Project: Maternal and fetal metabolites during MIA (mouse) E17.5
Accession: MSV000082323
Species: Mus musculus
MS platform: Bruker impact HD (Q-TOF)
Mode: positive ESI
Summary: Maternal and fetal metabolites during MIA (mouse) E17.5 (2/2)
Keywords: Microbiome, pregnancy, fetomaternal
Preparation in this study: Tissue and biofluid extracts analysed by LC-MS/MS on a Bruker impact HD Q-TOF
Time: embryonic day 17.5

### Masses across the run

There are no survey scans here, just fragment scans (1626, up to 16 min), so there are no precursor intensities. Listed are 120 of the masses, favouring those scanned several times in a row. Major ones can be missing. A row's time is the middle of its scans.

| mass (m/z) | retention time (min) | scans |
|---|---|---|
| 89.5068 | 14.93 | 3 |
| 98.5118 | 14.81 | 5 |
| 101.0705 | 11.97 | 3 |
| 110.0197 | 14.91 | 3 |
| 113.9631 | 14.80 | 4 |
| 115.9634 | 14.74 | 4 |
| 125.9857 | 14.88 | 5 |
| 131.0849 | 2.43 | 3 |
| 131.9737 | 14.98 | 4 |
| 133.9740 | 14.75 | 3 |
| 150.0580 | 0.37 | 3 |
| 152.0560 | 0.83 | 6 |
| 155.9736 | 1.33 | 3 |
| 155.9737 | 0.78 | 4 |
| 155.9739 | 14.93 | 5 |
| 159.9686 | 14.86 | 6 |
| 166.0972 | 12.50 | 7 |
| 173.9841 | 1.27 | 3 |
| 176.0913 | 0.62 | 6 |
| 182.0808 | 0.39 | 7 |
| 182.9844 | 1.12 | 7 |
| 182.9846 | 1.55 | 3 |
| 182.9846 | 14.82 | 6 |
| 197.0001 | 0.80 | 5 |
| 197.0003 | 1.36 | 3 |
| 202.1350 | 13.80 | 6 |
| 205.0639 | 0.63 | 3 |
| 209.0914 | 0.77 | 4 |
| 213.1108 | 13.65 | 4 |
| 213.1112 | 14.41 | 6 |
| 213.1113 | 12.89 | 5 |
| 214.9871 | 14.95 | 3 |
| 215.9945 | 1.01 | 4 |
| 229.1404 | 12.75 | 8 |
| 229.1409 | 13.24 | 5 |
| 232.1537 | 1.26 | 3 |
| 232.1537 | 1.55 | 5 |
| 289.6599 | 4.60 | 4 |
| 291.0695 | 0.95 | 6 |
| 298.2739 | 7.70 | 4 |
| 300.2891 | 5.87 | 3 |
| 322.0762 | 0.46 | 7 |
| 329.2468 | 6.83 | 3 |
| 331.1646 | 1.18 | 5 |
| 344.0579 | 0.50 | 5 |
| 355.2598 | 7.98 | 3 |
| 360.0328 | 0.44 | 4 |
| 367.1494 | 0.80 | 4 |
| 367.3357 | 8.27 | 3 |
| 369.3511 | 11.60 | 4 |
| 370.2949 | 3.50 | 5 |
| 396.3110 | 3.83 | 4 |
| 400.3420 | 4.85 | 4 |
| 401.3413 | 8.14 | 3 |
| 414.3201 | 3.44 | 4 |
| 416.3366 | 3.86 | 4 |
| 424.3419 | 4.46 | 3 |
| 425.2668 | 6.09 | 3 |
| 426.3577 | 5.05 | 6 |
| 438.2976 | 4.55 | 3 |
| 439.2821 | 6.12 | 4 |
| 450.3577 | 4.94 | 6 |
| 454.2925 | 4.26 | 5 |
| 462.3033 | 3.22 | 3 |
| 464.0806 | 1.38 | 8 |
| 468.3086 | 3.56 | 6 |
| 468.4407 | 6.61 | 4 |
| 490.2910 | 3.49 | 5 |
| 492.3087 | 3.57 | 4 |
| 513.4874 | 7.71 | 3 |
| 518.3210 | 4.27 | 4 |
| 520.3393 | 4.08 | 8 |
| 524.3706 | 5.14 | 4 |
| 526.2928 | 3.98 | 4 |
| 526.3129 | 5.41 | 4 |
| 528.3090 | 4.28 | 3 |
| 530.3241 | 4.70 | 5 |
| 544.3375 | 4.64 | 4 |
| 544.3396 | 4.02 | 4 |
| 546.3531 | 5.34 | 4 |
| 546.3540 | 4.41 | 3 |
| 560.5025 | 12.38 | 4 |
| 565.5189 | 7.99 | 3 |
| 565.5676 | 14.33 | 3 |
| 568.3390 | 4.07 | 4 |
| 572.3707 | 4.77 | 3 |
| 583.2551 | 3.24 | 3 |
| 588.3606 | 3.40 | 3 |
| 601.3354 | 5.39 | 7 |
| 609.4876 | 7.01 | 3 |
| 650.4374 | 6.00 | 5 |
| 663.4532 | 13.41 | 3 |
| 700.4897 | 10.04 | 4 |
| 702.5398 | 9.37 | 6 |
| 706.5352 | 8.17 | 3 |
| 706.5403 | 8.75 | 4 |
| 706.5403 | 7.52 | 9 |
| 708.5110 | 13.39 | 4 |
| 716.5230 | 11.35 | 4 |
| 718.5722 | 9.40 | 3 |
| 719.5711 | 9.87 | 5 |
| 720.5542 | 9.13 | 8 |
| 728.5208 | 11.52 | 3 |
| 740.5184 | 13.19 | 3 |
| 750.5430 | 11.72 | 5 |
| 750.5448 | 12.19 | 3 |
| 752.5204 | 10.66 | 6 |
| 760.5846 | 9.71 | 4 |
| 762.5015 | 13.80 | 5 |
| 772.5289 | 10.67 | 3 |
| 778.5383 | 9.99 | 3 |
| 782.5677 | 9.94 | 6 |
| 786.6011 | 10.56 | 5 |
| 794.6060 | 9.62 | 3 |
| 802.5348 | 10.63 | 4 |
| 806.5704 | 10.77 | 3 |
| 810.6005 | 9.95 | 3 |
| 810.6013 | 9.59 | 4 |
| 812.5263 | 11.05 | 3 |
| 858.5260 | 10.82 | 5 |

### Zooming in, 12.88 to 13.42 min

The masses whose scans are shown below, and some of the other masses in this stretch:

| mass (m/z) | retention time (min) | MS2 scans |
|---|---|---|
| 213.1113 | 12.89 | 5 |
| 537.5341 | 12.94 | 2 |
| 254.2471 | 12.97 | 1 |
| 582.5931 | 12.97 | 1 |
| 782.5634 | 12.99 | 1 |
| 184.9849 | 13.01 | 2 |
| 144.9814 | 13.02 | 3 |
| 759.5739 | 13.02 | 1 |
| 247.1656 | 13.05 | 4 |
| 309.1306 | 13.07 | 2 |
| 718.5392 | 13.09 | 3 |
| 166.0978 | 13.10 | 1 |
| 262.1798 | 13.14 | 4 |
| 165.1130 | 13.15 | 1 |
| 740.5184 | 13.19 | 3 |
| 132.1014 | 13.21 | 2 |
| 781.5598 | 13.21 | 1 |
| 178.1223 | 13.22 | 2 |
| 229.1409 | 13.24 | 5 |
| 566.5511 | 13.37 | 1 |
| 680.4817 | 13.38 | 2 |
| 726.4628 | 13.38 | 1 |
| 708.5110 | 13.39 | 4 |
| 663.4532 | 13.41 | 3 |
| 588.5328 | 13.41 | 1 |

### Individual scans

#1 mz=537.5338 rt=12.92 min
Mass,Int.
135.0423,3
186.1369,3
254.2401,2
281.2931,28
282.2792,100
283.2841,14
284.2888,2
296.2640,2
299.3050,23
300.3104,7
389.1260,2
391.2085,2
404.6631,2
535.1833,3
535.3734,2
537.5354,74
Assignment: [M+H]+ of C34H68N2O2; a weak lead is N-[2-(hexadecanoylamino)ethyl]hexadecanamide, CCCCCCCCCCCCCCCC(=O)NCCNC(=O)CCCCCCCCCCCCCCC or something close to it. This scan alone may not settle the call.

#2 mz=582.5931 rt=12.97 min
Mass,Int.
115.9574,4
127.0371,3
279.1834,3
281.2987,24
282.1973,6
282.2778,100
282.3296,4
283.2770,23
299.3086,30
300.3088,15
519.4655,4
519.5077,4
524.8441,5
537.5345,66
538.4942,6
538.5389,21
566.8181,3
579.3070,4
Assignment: [M+NH4]+ of C36H72N2O2; a weak lead is N-[2-(hexadecanoylamino)ethyl]octadecanamide, CCCCCCCCCCCCCCCCCC(=O)NCCNC(=O)CCCCCCCCCCCCCCC or something close to it.

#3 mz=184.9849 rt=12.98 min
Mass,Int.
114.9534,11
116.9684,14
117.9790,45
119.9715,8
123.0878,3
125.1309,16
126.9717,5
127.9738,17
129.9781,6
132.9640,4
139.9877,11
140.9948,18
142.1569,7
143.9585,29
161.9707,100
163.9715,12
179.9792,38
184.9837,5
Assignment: Reads as inorganic or metal-containing ion.

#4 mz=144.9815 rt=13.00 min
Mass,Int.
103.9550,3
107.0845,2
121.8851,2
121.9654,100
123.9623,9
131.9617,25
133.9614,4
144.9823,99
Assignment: Reads as inorganic or metal-containing ion.

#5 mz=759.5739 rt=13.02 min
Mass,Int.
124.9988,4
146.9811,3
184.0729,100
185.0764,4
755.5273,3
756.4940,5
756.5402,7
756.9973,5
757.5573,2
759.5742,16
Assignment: Probably PC 34:2, C42H80NO8P, as [M+H]+. The selected precursor is its M+1 isotope peak.

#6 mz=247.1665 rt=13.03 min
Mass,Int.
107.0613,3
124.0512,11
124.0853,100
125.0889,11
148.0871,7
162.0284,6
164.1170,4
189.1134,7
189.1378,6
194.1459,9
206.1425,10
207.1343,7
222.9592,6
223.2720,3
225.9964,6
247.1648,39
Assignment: Ion formula probably C12H19N6+. This scan alone may not settle the call. Much of the strong signal is not assigned to this ion.

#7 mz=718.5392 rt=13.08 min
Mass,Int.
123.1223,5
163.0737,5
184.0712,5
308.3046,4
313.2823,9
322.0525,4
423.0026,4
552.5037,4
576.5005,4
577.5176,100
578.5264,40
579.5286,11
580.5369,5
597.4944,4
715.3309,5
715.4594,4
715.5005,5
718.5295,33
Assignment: Ion formula C39H77NO8P+; adduct and structure open. This scan alone may not settle the call.

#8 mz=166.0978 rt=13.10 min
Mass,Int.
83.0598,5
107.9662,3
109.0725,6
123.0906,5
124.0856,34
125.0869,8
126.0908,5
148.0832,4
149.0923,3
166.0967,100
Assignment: Ion formula probably C8H12N3O+. This scan alone may not settle the call.

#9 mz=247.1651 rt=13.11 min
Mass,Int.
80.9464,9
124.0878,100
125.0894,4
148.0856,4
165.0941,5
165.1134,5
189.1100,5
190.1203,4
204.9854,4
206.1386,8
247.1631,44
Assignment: Ion formula probably C12H19N6+. This scan alone may not settle the call.

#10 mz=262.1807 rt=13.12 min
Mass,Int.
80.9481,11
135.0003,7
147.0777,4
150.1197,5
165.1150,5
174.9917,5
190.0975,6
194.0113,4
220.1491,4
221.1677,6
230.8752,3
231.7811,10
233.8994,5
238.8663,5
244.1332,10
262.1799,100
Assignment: Ion formula probably C16H24NO2+. This scan alone may not settle the call.

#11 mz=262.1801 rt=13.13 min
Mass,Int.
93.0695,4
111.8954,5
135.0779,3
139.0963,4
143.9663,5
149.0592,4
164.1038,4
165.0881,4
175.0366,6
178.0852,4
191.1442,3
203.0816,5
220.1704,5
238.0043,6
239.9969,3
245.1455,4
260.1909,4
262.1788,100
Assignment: Ion formula probably C16H24NO2+.

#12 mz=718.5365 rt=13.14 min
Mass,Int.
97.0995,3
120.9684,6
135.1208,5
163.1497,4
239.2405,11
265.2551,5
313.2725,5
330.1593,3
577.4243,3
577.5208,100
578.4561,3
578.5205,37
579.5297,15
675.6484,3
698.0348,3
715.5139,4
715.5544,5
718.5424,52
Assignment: phosphatidylethanolamine; PE 34:1; C39H76NO8P; [M+H]+.

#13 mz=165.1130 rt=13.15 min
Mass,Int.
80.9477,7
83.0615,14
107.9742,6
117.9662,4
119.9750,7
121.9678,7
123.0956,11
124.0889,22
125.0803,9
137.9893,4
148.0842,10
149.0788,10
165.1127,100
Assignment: Ion formula probably C8H13N4+. This scan alone may not settle the call.

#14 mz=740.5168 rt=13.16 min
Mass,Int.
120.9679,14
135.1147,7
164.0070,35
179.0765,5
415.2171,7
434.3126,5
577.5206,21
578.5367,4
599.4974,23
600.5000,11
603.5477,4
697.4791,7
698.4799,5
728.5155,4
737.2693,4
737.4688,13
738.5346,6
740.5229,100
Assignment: Likely formula C39H76NO8P ([M+Na]+, ion C39H76NNaO8P+).

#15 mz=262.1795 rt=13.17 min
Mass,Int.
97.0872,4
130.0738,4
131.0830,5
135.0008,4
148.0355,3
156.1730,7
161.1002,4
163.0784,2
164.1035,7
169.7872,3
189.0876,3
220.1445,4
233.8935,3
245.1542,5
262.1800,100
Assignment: Ion formula probably C16H24NO2+.

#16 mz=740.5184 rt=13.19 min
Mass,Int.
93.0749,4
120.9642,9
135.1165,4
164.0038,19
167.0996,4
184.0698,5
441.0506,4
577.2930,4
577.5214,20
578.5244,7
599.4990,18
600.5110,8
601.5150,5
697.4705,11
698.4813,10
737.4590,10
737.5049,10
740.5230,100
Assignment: Ion formula probably C39H76NNaO8P+.

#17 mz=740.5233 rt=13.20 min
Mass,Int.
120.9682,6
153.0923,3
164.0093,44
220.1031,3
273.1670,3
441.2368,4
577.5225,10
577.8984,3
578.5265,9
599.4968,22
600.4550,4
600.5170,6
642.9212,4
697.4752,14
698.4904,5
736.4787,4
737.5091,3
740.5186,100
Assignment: Tentatively the lipid PE 34:1 (C39H76NO8P, [M+Na]+). This ion alone may not settle the call.

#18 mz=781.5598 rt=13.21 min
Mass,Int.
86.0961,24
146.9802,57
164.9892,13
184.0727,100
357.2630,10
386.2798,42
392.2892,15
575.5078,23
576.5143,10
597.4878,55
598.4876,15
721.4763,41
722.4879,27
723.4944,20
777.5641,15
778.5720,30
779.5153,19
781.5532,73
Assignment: Tentatively the lipid PC 36:5 (C44H78NO8P, [M+H]+). The selected precursor is its M+1 isotope peak.

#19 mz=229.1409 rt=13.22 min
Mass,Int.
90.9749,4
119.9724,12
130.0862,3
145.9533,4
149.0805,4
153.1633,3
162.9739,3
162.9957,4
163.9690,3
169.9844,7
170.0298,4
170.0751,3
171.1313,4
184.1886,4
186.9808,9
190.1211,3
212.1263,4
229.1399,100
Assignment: Not annotated.

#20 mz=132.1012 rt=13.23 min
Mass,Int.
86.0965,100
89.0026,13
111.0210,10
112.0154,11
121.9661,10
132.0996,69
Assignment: Tentative formulas, best first: C6H14NO2+ 0.15. Mass differences fit CH2O2 to 86.0965. Small ions: 86.0965 C5H12N+. Often a marker: 86.0965 (leucine or isoleucine immonium); isomers are possible.

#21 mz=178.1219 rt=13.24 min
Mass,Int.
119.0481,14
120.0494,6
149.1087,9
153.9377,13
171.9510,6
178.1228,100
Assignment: Ion formula C11H16NO+; adduct and structure open. This scan alone may not settle the call.

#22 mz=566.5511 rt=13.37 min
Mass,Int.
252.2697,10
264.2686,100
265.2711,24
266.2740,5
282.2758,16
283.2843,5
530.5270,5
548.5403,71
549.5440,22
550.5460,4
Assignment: [M+H]+ of Cer 18:1;O2/18:0, C36H71NO3; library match, given at the level the spectrum supports.

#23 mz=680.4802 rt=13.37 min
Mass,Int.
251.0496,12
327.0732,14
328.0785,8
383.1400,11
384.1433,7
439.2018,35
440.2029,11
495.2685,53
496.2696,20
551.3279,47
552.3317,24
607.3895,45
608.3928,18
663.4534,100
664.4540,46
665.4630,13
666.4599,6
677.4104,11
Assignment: Likely Tris(2,4-di-tert-butylphenyl)phosphate, CC(C)(C)c1ccc(OP(=O)(Oc2ccc(C(C)(C)C)cc2C(C)(C)C)Oc2ccc(C(C)(C)C)cc2C(C)(C)C)c(C(C)(C)C)c1 or a close isomer (C42H63O4P, [M+NH4]+).
Ranked candidates for C42H63O4P [M+NH4]+: Tris(2,4-di-tert-butylphenyl)phosphate, CC(C)(C)c1ccc(OP(=O)(Oc2ccc(C(C)(C)C)cc2C(C)(C)C)Oc2ccc(C(C)(C)C)cc2C(C)(C)C)c(C(C)(C)C)c1 (0.39); other (0.61)

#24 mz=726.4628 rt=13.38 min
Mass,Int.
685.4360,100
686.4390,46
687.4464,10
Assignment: Tentative formulas, best first: C39H70NO7P2+ 0.09.

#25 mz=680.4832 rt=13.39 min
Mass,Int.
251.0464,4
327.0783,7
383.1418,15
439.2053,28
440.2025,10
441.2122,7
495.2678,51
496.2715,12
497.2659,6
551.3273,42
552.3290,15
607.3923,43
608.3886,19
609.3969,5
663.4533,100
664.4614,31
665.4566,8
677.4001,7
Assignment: Likely Tris(2,4-di-tert-butylphenyl)phosphate, CC(C)(C)c1ccc(OP(=O)(Oc2ccc(C(C)(C)C)cc2C(C)(C)C)Oc2ccc(C(C)(C)C)cc2C(C)(C)C)c(C(C)(C)C)c1 (C42H63O4P, [M+NH4]+).
Ranked candidates for C42H63O4P [M+NH4]+: Tris(2,4-di-tert-butylphenyl)phosphate, CC(C)(C)c1ccc(OP(=O)(Oc2ccc(C(C)(C)C)cc2C(C)(C)C)Oc2ccc(C(C)(C)C)cc2C(C)(C)C)c(C(C)(C)C)c1 (0.83); other (0.17)

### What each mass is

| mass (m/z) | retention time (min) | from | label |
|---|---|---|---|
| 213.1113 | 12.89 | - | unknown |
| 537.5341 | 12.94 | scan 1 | tentatively N-[2-(hexadecanoylamino)ethyl]hexadecanamide or an isomer, C34H68N2O2 [M+H]+, usually a lab contaminant |
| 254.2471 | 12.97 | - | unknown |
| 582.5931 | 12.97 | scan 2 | tentatively N-[2-(hexadecanoylamino)ethyl]octadecanamide or an isomer, C36H72N2O2 [M+NH4]+, usually a lab contaminant |
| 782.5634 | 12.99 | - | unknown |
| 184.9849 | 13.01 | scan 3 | probably an inorganic or metal-containing ion |
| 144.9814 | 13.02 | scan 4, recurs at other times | probably an inorganic or metal-containing ion (perhaps background, or a peak's tail) |
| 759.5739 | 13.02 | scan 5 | perhaps an isotope peak of C42H81NO8P+ |
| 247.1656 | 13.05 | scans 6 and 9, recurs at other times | tentatively C12H19N6+ (the spectrum may be mixed) (perhaps background, or a peak's tail) |
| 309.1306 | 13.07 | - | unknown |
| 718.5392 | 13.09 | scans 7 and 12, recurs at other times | PE 34:1, C39H76NO8P [M+H]+ (perhaps background, or a peak's tail) |
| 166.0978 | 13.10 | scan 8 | tentatively C8H12N3O+ |
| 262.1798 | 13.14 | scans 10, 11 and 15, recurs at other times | tentatively C16H24NO2+ (perhaps background, or a peak's tail) |
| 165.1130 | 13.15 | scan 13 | tentatively C8H13N4+ |
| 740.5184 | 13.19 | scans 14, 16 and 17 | tentatively PE 34:1, C39H76NO8P [M+Na]+ |
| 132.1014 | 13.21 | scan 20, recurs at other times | unknown (perhaps background, or a peak's tail) |
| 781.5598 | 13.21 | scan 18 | perhaps an isotope peak of C44H79NO8P+ |
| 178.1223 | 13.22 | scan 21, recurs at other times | probably C11H16NO+ (perhaps background, or a peak's tail) |
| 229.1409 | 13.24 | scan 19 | unknown |
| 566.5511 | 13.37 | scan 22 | putatively Cer 18:1;O2/18:0, C36H71NO3 [M+H]+ |
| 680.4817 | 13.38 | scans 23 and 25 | likely Tris(2,4-di-tert-butylphenyl)phosphate or an isomer, C42H63O4P [M+NH4]+, usually a lab contaminant |
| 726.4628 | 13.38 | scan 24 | unknown |
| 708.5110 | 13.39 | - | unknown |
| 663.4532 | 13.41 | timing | probably [M+H]+ of the molecule that gives 680.4817 (likely Tris(2,4-di-tert-butylphenyl)phosphate or an isomer), usually a lab contaminant |
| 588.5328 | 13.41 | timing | probably [M+Na]+ of the molecule that gives 566.5511 (putatively Cer 18:1;O2/18:0) |

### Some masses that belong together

- At 13.37 min, 2 masses probably come from one molecule, putatively Cer 18:1;O2/18:0 (C36H71NO3): 566.5511 [M+H]+ and 588.5328 [M+Na]+.
- At 13.38 min, 2 masses probably come from one molecule, likely Tris(2,4-di-tert-butylphenyl)phosphate or an isomer (C42H63O4P), usually a lab contaminant: 680.4817 [M+NH4]+ and 663.4532 [M+H]+.